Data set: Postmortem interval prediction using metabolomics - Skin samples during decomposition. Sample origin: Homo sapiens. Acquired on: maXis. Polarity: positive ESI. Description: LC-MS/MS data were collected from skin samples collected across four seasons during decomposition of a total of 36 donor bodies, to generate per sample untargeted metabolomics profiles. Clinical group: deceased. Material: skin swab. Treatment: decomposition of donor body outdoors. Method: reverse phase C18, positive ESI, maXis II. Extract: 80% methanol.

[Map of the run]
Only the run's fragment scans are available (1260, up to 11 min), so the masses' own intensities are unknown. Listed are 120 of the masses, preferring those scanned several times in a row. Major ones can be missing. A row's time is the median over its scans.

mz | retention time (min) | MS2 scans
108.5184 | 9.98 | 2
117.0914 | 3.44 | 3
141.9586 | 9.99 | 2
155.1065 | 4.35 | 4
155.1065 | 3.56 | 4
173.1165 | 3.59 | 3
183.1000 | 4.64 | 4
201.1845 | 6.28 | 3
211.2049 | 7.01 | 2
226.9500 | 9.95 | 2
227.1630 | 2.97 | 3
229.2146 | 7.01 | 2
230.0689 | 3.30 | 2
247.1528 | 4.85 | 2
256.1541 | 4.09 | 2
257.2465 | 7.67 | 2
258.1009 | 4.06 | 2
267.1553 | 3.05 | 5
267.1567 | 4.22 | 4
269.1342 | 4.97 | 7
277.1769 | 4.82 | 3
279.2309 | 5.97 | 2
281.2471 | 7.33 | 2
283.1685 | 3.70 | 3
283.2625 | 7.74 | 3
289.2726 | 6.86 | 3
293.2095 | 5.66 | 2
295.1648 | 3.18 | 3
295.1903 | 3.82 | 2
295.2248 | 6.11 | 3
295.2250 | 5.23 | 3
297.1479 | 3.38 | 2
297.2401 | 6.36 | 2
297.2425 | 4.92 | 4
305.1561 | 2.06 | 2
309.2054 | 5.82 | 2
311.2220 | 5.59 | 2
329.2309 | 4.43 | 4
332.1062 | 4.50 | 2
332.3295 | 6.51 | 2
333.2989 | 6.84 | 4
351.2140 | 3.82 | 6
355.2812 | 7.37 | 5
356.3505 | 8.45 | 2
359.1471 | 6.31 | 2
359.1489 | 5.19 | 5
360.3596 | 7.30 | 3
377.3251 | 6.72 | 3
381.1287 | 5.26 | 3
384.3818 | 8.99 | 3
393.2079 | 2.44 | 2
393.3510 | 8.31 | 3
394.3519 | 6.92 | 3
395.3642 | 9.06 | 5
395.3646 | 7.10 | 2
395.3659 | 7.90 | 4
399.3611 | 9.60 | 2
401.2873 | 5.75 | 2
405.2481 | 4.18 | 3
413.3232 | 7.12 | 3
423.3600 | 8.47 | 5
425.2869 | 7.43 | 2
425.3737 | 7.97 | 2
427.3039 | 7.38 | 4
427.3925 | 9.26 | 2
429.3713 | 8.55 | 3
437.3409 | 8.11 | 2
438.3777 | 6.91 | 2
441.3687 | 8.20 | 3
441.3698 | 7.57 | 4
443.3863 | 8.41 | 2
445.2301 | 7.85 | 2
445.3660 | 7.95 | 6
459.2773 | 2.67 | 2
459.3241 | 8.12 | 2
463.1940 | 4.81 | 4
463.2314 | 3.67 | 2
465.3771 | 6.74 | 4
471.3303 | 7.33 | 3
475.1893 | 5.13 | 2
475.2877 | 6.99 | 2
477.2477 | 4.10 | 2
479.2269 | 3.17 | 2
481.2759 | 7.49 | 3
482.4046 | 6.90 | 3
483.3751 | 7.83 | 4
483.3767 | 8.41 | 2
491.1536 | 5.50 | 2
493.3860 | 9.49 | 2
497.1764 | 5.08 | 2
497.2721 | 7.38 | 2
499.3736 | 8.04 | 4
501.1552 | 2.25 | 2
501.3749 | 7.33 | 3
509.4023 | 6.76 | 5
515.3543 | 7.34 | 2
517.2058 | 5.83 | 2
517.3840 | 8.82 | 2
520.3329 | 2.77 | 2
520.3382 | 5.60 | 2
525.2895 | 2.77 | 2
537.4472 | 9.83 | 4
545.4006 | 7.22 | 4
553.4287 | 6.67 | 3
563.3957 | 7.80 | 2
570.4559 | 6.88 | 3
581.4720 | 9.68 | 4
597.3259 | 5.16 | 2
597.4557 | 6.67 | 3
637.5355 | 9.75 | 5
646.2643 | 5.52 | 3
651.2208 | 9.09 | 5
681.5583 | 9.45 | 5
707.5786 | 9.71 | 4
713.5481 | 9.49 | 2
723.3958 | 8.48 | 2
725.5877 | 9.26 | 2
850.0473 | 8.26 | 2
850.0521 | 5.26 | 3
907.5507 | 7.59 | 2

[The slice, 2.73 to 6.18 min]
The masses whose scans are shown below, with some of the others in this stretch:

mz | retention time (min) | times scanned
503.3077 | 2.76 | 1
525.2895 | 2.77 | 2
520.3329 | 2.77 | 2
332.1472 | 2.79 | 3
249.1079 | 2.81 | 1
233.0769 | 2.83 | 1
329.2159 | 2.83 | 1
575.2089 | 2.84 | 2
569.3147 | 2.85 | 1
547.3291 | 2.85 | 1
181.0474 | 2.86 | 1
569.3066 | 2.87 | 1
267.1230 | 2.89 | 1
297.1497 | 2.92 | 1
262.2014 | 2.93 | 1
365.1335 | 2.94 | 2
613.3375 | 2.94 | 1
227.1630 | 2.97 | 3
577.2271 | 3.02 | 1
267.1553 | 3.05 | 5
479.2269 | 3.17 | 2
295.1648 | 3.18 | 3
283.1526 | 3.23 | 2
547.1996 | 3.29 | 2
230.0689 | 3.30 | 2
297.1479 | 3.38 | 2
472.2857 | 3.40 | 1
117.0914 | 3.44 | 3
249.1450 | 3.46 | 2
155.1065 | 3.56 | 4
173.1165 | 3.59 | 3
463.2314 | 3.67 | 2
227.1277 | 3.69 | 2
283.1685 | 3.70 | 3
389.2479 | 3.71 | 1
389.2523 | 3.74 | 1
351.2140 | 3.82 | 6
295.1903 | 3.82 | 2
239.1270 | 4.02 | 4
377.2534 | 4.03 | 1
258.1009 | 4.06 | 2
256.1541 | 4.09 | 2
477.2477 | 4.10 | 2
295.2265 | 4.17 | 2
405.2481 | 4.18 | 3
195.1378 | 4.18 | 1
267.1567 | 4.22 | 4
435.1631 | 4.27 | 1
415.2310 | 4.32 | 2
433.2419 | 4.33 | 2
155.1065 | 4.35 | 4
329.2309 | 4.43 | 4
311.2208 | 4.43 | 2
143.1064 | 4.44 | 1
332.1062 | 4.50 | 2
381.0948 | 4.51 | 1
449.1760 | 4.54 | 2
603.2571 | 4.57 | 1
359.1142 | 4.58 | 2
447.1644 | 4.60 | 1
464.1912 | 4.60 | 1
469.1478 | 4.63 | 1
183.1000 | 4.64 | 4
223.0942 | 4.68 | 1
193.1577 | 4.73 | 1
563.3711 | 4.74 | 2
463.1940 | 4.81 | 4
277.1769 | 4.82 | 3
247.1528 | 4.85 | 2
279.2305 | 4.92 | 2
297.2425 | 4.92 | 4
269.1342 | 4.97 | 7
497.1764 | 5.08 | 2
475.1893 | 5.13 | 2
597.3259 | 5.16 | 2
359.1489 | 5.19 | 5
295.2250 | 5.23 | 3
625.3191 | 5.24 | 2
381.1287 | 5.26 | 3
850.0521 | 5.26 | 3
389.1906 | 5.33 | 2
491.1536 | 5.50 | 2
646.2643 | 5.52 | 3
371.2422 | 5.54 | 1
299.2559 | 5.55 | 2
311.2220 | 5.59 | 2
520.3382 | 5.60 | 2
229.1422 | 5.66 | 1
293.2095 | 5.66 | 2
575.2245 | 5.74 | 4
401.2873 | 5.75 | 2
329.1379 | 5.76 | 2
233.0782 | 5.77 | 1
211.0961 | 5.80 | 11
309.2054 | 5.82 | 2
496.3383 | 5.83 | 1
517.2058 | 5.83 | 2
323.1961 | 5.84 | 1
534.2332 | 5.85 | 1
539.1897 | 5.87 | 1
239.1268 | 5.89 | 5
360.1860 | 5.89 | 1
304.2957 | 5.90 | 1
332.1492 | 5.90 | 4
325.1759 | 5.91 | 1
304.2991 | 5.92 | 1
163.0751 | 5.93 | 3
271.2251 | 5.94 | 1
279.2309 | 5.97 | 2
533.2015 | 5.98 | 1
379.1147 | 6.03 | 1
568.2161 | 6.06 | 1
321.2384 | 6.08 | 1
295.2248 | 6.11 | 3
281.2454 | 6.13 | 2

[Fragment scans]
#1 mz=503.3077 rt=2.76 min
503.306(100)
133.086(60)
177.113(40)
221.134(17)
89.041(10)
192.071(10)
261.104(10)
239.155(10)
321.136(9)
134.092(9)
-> Likely undecaethylene glycol, OCCOCCOCCOCCOCCOCCOCCOCCOCCOCCOCCO (C22H46O12, [M+H]+).

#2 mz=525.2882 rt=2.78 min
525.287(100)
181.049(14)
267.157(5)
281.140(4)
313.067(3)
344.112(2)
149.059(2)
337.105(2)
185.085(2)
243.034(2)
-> Elutes with scan 1, and together they fit one molecule, C22H46O12, as [M+H]+ there and [M+Na]+ here. So this ion is probably C22H46NaO12+.

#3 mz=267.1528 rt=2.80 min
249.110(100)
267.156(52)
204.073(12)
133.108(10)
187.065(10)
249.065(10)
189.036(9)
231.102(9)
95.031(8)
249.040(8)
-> Tentative composition C13H24NaO4+. Another ion of the same compound would help confirm this. Much of the strong signal is not assigned to this ion.

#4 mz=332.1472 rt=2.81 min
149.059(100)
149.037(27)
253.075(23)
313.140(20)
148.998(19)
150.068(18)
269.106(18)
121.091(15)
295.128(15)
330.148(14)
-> Tentative composition C18H22NO5+. Much of the strong signal is not assigned to this ion.

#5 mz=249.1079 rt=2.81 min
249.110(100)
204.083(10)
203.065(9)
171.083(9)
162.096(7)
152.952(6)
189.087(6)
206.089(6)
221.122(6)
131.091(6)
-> The ion is C12H18NaO4+. Another ion of the same compound would help confirm this.

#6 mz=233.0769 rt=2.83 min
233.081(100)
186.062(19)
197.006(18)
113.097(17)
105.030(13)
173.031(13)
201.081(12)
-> The ion is C11H14NaO4+. Another ion of the same compound would help confirm this.

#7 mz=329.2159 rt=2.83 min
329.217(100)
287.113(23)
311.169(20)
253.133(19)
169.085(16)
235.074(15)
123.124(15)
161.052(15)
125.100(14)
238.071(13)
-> Unassigned.

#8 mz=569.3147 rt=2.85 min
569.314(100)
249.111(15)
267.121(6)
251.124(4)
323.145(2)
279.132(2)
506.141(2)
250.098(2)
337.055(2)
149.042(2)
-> Likely dodecaethylene glycol, OCCOCCOCCOCCOCCOCCOCCOCCOCCOCCOCCOCCO (C24H50O13, [M+Na]+). Another ion of the same compound would help confirm this. Confidence 0.75.

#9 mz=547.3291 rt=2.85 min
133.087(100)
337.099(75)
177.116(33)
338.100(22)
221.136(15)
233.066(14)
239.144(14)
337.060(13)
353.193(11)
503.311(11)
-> Elutes with scan 8, and the two masses fit one molecule, C24H50O13, as [M+Na]+ there and [M+H]+ here. [M+H]+ of C24H50O13; best candidate, uncertain: dodecaethylene glycol, OCCOCCOCCOCCOCCOCCOCCOCCOCCOCCOCCOCCO. Confidence 0.54. Likely class: Organooxygen compounds.
Annotated peaks:
m/z 133.087 C6H13O3+
m/z 233.066 C9H13O7+
m/z 239.144 C17H19O+
m/z 337.099 C9H21O13+
m/z 503.311 C22H47O12+
Chance of each structure for C24H50O13 [M+H]+:
54% dodecaethylene glycol, OCCOCCOCCOCCOCCOCCOCCOCCOCCOCCOCCOCCO
46% other

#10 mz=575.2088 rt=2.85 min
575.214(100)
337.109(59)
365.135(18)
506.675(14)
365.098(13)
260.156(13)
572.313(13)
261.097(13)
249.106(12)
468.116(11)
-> Tentative composition C27H36NaO12+. This scan alone may not settle the call. Confidence 0.78.
Annotated peaks:
m/z 337.109 C11H22NaO10+
m/z 365.098 C19H18NaO6+
m/z 365.135 C20H22NaO5+
m/z 575.214 precursor

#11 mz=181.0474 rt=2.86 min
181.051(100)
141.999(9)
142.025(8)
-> Tentative composition C9H9O4+. This scan alone may not settle the call.

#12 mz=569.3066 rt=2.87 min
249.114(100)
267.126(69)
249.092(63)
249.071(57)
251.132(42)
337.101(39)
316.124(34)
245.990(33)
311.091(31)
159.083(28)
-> Tentative composition C24H50NaO13+. Another ion of the same compound would help confirm this.

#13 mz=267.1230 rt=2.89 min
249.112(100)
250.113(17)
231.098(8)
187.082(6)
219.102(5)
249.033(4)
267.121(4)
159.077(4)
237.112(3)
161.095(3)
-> [M+H]+ of C15H14N4O; best candidate, uncertain: fepitrizol, Cn1nc(-c2cccnc2)nc1-c1ccccc1CO. This scan alone may not settle the call. Confidence 0.66.
Annotated peaks:
m/z 249.112 C15H13N4+
m/z 267.121 precursor
Chance of each structure for C15H14N4O [M+H]+:
66% fepitrizol, Cn1nc(-c2cccnc2)nc1-c1ccccc1CO
34% other

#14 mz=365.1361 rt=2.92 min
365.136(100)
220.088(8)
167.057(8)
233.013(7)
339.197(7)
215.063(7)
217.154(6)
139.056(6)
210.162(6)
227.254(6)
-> Tentative composition C20H22NaO5+. Another ion of the same compound would help confirm this.

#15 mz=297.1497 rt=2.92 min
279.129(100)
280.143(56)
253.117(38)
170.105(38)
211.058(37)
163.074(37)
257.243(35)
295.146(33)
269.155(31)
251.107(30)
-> Tentative composition C19H21O3+. This scan alone may not settle the call. Much of the strong signal is not assigned to this ion.

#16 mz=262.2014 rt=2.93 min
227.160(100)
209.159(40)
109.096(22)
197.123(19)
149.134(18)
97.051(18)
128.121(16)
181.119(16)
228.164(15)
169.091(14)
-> The ion is C13H28NO4+. This scan alone may not settle the call. Much of the strong signal is not assigned to this ion.

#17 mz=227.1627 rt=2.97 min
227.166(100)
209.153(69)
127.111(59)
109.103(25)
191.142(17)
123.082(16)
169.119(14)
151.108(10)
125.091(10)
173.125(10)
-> Likely formula C13H22O3 ([M+H]+, ion C13H23O3+). Confidence 0.91.
Annotated peaks:
m/z 109.103 C8H13+
m/z 123.082 C8H11O+
m/z 127.111 C8H15O+
m/z 191.142 C13H19O+
m/z 209.153 C13H21O2+
m/z 227.166 precursor

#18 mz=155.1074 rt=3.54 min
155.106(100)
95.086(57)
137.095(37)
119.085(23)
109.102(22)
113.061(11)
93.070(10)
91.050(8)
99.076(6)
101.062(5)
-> The ion is C9H15O2+. Confidence 1.00.
Annotated peaks:
m/z 93.070 C7H9+
m/z 95.086 C7H11+
m/z 109.102 C8H13+
m/z 113.061 C6H9O2+
m/z 119.085 C9H11+
m/z 137.095 C9H13O+
m/z 155.106 precursor

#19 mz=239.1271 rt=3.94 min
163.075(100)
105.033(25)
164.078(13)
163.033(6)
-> Likely formula C13H18O4 ([M+H]+, ion C13H19O4+). Confidence 1.00. Likely class: Benzene and substituted derivatives.
Annotated peaks:
m/z 105.033 C7H5O+
m/z 163.075 C10H11O2+

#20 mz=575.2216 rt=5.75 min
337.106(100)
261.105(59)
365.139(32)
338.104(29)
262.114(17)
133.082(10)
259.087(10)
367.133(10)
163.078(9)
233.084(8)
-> Likely formula C31H36O9 ([M+Na]+, ion C31H36NaO9+). This scan alone may not settle the call. Confidence 0.74.

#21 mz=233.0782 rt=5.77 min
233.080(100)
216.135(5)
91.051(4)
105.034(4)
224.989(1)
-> Tentative composition C11H14NaO4+. Confidence 0.54. Likely class: Benzene and substituted derivatives.
Annotated peaks:
m/z 105.034 C7H5O+
m/z 233.080 precursor
Chance of each structure for C11H14O4 [M+Na]+:
7% ethyl 3,5-dimethoxybenzoate, CCOC(=O)c1cc(OC)cc(OC)c1
4% 2,2-dimethoxyethyl benzoate, COC(COC(=O)c1ccccc1)OC
89% other

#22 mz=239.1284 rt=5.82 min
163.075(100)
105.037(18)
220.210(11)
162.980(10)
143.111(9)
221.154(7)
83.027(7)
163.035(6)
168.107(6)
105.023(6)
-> Likely formula C13H18O4 ([M+H]+, ion C13H19O4+). Confidence 0.89. Likely class: Benzene and substituted derivatives. This scan alone may not settle the call.
Annotated peaks:
m/z 163.075 C10H11O2+

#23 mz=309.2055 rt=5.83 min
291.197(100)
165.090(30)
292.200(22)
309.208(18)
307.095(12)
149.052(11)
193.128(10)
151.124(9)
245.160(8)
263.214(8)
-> Tentative composition C18H29O4+. This scan alone may not settle the call. Confidence 0.88.
Annotated peaks:
m/z 165.090 C10H13O2+
m/z 291.197 C18H27O3+
m/z 309.208 precursor

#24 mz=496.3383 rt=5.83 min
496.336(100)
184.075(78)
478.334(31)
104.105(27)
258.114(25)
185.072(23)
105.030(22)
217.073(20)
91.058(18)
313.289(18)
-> Tentative composition C24H51NO7P+.

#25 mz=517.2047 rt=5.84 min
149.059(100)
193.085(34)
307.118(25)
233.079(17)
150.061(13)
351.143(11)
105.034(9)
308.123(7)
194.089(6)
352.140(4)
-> Tentative composition C27H33O10+. Confidence 0.90. Likely class: Benzene and substituted derivatives.
Annotated peaks:
m/z 105.034 C7H5O+
m/z 149.059 C9H9O2+
m/z 193.085 C11H13O3+
m/z 233.079 C13H13O4+
m/z 307.118 C16H19O6+
m/z 351.143 C18H23O7+
Chance of each structure for C27H32O10 [M+H]+:
15% O=C(CCCC(=O)OCCOCCOC(=O)c1ccccc1)OCCOCCOC(=O)c1ccccc1 (in silico)
3% CC(C)(C(=O)OCCOCCOC(=O)c1ccccc1)C(=O)OCCOCCOC(=O)c1ccccc1 (in silico)
82% other

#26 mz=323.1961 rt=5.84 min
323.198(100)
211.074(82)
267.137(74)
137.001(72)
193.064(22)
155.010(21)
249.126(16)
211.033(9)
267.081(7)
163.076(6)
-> Tentative composition C15H32O5P+. Confidence 0.66.
Annotated peaks:
m/z 137.001 C3H6O4P+
m/z 155.010 C3H8O5P+
m/z 163.076 C10H11O2+
m/z 193.064 C7H14O4P+
m/z 211.074 C7H16O5P+
m/z 249.126 C11H22O4P+
m/z 267.137 C11H24O5P+
m/z 323.198 precursor
Chance of each structure for C15H31O5P [M+H]+:
42% butyl 3-dibutoxyphosphorylpropanoate, CCCCOC(=O)CCP(=O)(OCCCC)OCCCC
7% butyl 2-dibutoxyphosphorylpropanoate, CCCCOC(=O)C(C)P(=O)(OCCCC)OCCCC
51% other

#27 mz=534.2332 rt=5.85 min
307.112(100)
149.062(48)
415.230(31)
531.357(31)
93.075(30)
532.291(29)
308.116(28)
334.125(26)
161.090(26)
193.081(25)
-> The ion is C27H36NO10+. This scan alone may not settle the call.

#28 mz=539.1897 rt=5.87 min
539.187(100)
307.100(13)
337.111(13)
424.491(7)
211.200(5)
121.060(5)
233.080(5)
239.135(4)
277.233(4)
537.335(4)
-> Tentative composition C27H32NaO10+. Another ion of the same compound would help confirm this.

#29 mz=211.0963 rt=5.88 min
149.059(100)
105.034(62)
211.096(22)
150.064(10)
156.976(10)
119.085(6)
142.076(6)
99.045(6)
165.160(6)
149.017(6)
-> Likely 2-(2-Hydroxyethoxy)ethyl benzoate, O=C(OCCOCCO)c1ccccc1 (C11H14O4, [M+H]+). Confidence 0.76. Likely class: Benzene and substituted derivatives. This scan alone may not settle the call.
Annotated peaks:
m/z 99.045 C5H7O2+
m/z 105.034 C7H5O+ benzoyl
m/z 119.085 C9H11+
m/z 149.059 C9H9O2+ (piece *CCOC(=O)c1ccccc1)
m/z 211.096 precursor
Chance of each structure for C11H14O4 [M+H]+:
76% 2-(2-Hydroxyethoxy)ethyl benzoate, O=C(OCCOCCO)c1ccccc1
24% other

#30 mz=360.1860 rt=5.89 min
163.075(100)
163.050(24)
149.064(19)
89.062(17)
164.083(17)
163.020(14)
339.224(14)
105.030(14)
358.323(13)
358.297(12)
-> Tentative composition C13H30NO10+. This spectrum alone may not be enough to confirm it.

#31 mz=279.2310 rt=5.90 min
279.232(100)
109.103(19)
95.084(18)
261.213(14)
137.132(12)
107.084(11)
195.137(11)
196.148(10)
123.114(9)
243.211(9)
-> Tentative composition C18H31O2+.

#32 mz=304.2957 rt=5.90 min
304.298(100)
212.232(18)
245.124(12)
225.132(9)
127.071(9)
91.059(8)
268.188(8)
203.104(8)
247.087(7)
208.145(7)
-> The ion is C21H38N+. This scan alone may not settle the call.

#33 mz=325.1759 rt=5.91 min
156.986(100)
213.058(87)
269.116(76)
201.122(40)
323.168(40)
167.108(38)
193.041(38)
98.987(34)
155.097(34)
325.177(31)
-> Tentative composition C14H30O6P+. This scan alone may not settle the call. Much of the strong signal is not assigned to this ion.

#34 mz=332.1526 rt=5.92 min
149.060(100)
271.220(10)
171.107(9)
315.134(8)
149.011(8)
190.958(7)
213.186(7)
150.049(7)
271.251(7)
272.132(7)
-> Candidate ion formulas, none certain: C15H26NO5S+ 0.14.

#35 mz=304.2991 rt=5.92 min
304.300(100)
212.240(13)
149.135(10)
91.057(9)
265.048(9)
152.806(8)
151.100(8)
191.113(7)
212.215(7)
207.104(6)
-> Tentative composition C21H38N+.

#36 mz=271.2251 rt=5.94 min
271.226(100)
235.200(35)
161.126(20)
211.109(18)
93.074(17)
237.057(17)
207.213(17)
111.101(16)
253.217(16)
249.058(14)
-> Tentative composition C16H31O3+. This scan alone may not settle the call.

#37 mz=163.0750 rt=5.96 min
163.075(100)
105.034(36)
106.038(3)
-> The ion is C10H11O2+. Confidence 1.00.
Annotated peaks:
m/z 105.034 C7H5O+
m/z 163.075 precursor
Chance of each structure:
38% Allyl benzoate, C=CCOC(=O)c1ccccc1 as [M+H]+
11% Benzoylacetone, CC(=O)CC(=O)c1ccccc1 as [M+H]+
6% 3-hydroxypropyl benzoate, O=C(OCCCO)c1ccccc1 as [M+H-H2O]+
45% other

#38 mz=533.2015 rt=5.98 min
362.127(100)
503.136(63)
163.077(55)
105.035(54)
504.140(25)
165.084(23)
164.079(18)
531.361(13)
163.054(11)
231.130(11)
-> Likely C#CCN(Cc1cc2c(=O)[nH]c(C)nc2cc1C)c1ccc(C(=O)NC(CCc2nn[nH]n2)C(=O)O)c(F)c1 (C26H25FN8O4, [M+H]+). Confidence 0.74. Likely class: Benzene and substituted derivatives. This scan alone may not settle the call.
Chance of each structure for C26H25FN8O4 [M+H]+:
74% C#CCN(Cc1cc2c(=O)[nH]c(C)nc2cc1C)c1ccc(C(=O)NC(CCc2nn[nH]n2)C(=O)O)c(F)c1
26% other

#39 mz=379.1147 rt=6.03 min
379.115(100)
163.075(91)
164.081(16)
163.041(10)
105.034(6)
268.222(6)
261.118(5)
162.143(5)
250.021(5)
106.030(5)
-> Tentative composition C20H20NaO6+. Confidence 0.59.
Annotated peaks:
m/z 105.034 C7H5O+
m/z 379.115 precursor

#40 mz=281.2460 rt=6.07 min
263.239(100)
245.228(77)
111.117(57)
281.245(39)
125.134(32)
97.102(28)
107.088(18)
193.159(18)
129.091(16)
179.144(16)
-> The ion is C18H33O2+. Confidence 1.00.
Annotated peaks:
m/z 97.102 C7H13+
m/z 111.117 C8H15+
m/z 125.134 C9H17+
m/z 129.091 C7H13O2+
m/z 179.144 C12H19O+
m/z 193.159 C13H21O+
m/z 245.228 C18H29+
m/z 263.239 C18H31O+
m/z 281.245 precursor

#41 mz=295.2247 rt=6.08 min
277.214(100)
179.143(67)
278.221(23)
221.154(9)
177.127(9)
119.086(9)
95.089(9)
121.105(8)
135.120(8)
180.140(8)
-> Likely formula C18H30O3 ([M+H]+, ion C18H31O3+). This scan alone may not settle the call. Confidence 0.86.
Annotated peaks:
m/z 119.086 C9H11+
m/z 177.127 C12H17O+
m/z 179.143 C12H19O+
m/z 221.154 C14H21O2+
m/z 277.214 C18H29O2+

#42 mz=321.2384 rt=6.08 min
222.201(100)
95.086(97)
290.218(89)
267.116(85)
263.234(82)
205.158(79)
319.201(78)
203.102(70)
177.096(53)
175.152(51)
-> Tentative composition C20H33O3+. This scan alone may not settle the call.

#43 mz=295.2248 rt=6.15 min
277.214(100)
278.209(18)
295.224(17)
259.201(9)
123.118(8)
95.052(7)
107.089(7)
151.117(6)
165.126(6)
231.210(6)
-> The ion is C18H31O3+. Confidence 0.98. Likely class: Fatty Acyls.
Annotated peaks:
m/z 123.118 C9H15+
m/z 165.126 C11H17O+
m/z 231.210 C17H27+
m/z 277.214 C18H29O2+
m/z 295.224 precursor

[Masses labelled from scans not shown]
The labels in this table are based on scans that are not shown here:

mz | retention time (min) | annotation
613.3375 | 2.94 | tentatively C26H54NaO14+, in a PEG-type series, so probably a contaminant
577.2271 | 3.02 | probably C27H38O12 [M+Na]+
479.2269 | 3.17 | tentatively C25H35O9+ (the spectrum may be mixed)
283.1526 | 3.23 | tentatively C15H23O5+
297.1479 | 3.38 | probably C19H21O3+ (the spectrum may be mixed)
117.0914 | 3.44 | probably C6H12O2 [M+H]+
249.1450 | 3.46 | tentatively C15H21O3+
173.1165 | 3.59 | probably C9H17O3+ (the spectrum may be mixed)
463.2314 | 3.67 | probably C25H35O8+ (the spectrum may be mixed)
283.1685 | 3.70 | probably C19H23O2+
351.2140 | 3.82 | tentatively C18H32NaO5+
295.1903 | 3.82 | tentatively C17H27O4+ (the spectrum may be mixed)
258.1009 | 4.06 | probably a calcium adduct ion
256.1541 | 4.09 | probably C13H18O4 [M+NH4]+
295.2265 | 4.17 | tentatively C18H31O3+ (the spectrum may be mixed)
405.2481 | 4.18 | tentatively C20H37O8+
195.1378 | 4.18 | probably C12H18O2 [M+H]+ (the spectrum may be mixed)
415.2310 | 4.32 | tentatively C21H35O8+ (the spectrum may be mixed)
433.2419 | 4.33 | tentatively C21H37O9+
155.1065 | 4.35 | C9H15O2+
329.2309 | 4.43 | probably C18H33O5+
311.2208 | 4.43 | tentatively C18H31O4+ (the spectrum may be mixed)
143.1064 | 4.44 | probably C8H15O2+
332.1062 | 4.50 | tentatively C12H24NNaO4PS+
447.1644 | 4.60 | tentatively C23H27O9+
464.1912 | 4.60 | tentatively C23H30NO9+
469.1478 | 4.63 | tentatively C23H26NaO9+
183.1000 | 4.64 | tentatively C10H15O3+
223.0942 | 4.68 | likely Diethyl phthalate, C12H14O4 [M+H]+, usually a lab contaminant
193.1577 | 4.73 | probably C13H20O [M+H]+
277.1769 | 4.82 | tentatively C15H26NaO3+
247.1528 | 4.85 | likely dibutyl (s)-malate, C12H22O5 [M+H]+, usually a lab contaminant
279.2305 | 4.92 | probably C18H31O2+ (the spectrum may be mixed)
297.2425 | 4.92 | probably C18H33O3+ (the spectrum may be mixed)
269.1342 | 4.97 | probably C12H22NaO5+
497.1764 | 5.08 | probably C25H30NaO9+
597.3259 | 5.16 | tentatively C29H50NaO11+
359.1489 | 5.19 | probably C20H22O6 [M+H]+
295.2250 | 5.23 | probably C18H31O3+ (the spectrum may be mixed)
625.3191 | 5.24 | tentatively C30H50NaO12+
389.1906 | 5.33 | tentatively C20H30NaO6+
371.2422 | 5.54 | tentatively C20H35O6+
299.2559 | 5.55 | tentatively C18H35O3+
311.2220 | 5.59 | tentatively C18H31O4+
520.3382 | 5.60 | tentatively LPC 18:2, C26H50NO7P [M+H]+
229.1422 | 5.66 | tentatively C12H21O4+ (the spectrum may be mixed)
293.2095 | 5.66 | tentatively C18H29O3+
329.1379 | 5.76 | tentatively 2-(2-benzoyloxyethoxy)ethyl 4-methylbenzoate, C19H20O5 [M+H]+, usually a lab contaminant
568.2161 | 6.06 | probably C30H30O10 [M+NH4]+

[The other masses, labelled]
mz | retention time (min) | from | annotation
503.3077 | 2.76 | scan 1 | likely undecaethylene glycol, C22H46O12 [M+H]+, usually a lab contaminant
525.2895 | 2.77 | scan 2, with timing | probably [M+Na]+ of the molecule that gives 503.3077 (likely undecaethylene glycol), usually a lab contaminant
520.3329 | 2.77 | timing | probably [M+NH4]+ of the molecule that gives 503.3077 (likely undecaethylene glycol), usually a lab contaminant
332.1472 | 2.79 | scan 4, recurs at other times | tentatively C18H22NO5+ (the spectrum may be mixed) (perhaps background, or a peak's tail)
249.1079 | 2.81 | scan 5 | probably C12H18NaO4+
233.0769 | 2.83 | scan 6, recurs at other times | probably C11H14NaO4+ (perhaps background, or a peak's tail)
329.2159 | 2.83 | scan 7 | unassigned
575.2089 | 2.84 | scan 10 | tentatively C27H36NaO12+
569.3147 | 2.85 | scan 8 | likely dodecaethylene glycol, C24H50O13 [M+Na]+, usually a lab contaminant
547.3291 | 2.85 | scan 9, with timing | probably [M+H]+ of the molecule that gives 569.3147 (likely dodecaethylene glycol), usually a lab contaminant
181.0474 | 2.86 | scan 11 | tentatively C9H9O4+
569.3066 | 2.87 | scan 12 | tentatively C24H50NaO13+
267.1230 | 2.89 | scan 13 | tentatively fepitrizol, C15H14N4O [M+H]+
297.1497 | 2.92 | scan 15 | tentatively C19H21O3+ (the spectrum may be mixed)
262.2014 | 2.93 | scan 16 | probably C13H28NO4+ (the spectrum may be mixed)
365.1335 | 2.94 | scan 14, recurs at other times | tentatively C20H22NaO5+ (perhaps background, or a peak's tail)
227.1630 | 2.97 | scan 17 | probably C13H22O3 [M+H]+
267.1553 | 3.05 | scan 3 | tentatively C13H24NaO4+ (the spectrum may be mixed)
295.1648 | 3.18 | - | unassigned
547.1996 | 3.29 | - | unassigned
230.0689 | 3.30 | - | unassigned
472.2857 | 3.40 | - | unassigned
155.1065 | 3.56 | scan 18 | C9H15O2+
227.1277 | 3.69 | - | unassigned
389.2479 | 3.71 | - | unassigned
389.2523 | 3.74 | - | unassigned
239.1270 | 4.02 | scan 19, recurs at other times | probably C13H18O4 [M+H]+ (perhaps background, or a peak's tail)
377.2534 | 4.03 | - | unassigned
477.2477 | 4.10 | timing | probably [2M+H]+ of the molecule that gives 256.1541 (C13H18O4)
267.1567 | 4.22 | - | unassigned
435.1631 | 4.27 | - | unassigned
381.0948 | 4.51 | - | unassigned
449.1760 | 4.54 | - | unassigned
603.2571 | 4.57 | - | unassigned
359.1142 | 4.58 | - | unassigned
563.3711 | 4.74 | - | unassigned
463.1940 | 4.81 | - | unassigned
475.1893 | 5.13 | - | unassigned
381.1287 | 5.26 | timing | probably [M+Na]+ of the molecule that gives 359.1489 (C20H22O6)
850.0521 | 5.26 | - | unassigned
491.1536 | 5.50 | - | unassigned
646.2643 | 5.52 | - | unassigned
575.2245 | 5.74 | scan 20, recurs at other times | probably C31H36O9 [M+Na]+ (perhaps background, or a peak's tail)
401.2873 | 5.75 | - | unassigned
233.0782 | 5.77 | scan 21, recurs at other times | tentatively C11H14NaO4+ (perhaps background, or a peak's tail)
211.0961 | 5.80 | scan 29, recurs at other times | likely 2-(2-Hydroxyethoxy)ethyl benzoate, C11H14O4 [M+H]+, usually a lab contaminant (perhaps background, or a peak's tail)
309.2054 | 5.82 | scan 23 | tentatively C18H29O4+
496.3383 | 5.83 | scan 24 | tentatively C24H51NO7P+
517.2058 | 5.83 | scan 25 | tentatively C27H33O10+
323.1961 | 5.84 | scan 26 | tentatively C15H32O5P+
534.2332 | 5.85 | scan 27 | probably C27H36NO10+
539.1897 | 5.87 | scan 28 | tentatively C27H32NaO10+
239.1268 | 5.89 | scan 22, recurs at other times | probably C13H18O4 [M+H]+ (perhaps background, or a peak's tail)
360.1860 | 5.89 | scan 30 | tentatively C13H30NO10+
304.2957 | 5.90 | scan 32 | probably C21H38N+
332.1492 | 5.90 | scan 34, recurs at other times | unassigned (perhaps background, or a peak's tail)
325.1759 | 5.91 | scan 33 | tentatively C14H30O6P+ (the spectrum may be mixed)
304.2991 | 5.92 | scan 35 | tentatively C21H38N+
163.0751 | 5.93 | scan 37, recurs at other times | C10H11O2+ (perhaps background, or a peak's tail)
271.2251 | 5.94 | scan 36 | tentatively C16H31O3+
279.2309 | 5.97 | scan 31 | tentatively C18H31O2+
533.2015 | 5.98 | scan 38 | likely C#CCN(Cc1cc2c(=O)[nH]c(C)nc2cc1C)c1ccc(C(=O)NC(CCc2nn[nH]n2)C(=O)O)c(F)c1, C26H25FN8O4 [M+H]+
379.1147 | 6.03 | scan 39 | tentatively C20H20NaO6+
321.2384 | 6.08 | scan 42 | tentatively C20H33O3+
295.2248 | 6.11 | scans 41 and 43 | probably C18H30O3 [M+H]+
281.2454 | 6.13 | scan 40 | C18H33O2+

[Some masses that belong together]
- At 2.76 min, 3 masses probably come from one molecule, likely undecaethylene glycol (C22H46O12), usually a lab contaminant: 503.3077 [M+H]+, 525.2895 [M+Na]+ and 520.3329 [M+NH4]+.
- At 2.85 min, 2 masses probably come from one molecule, likely dodecaethylene glycol (C24H50O13), usually a lab contaminant: 569.3147 [M+Na]+ and 547.3291 [M+H]+.
- At 4.09 min, 2 masses probably come from one molecule, C13H18O4: 256.1541 [M+NH4]+ and 477.2477 [2M+H]+.
- At 5.19 min, 2 masses probably come from one molecule, C20H22O6: 359.1489 [M+H]+ and 381.1287 [M+Na]+.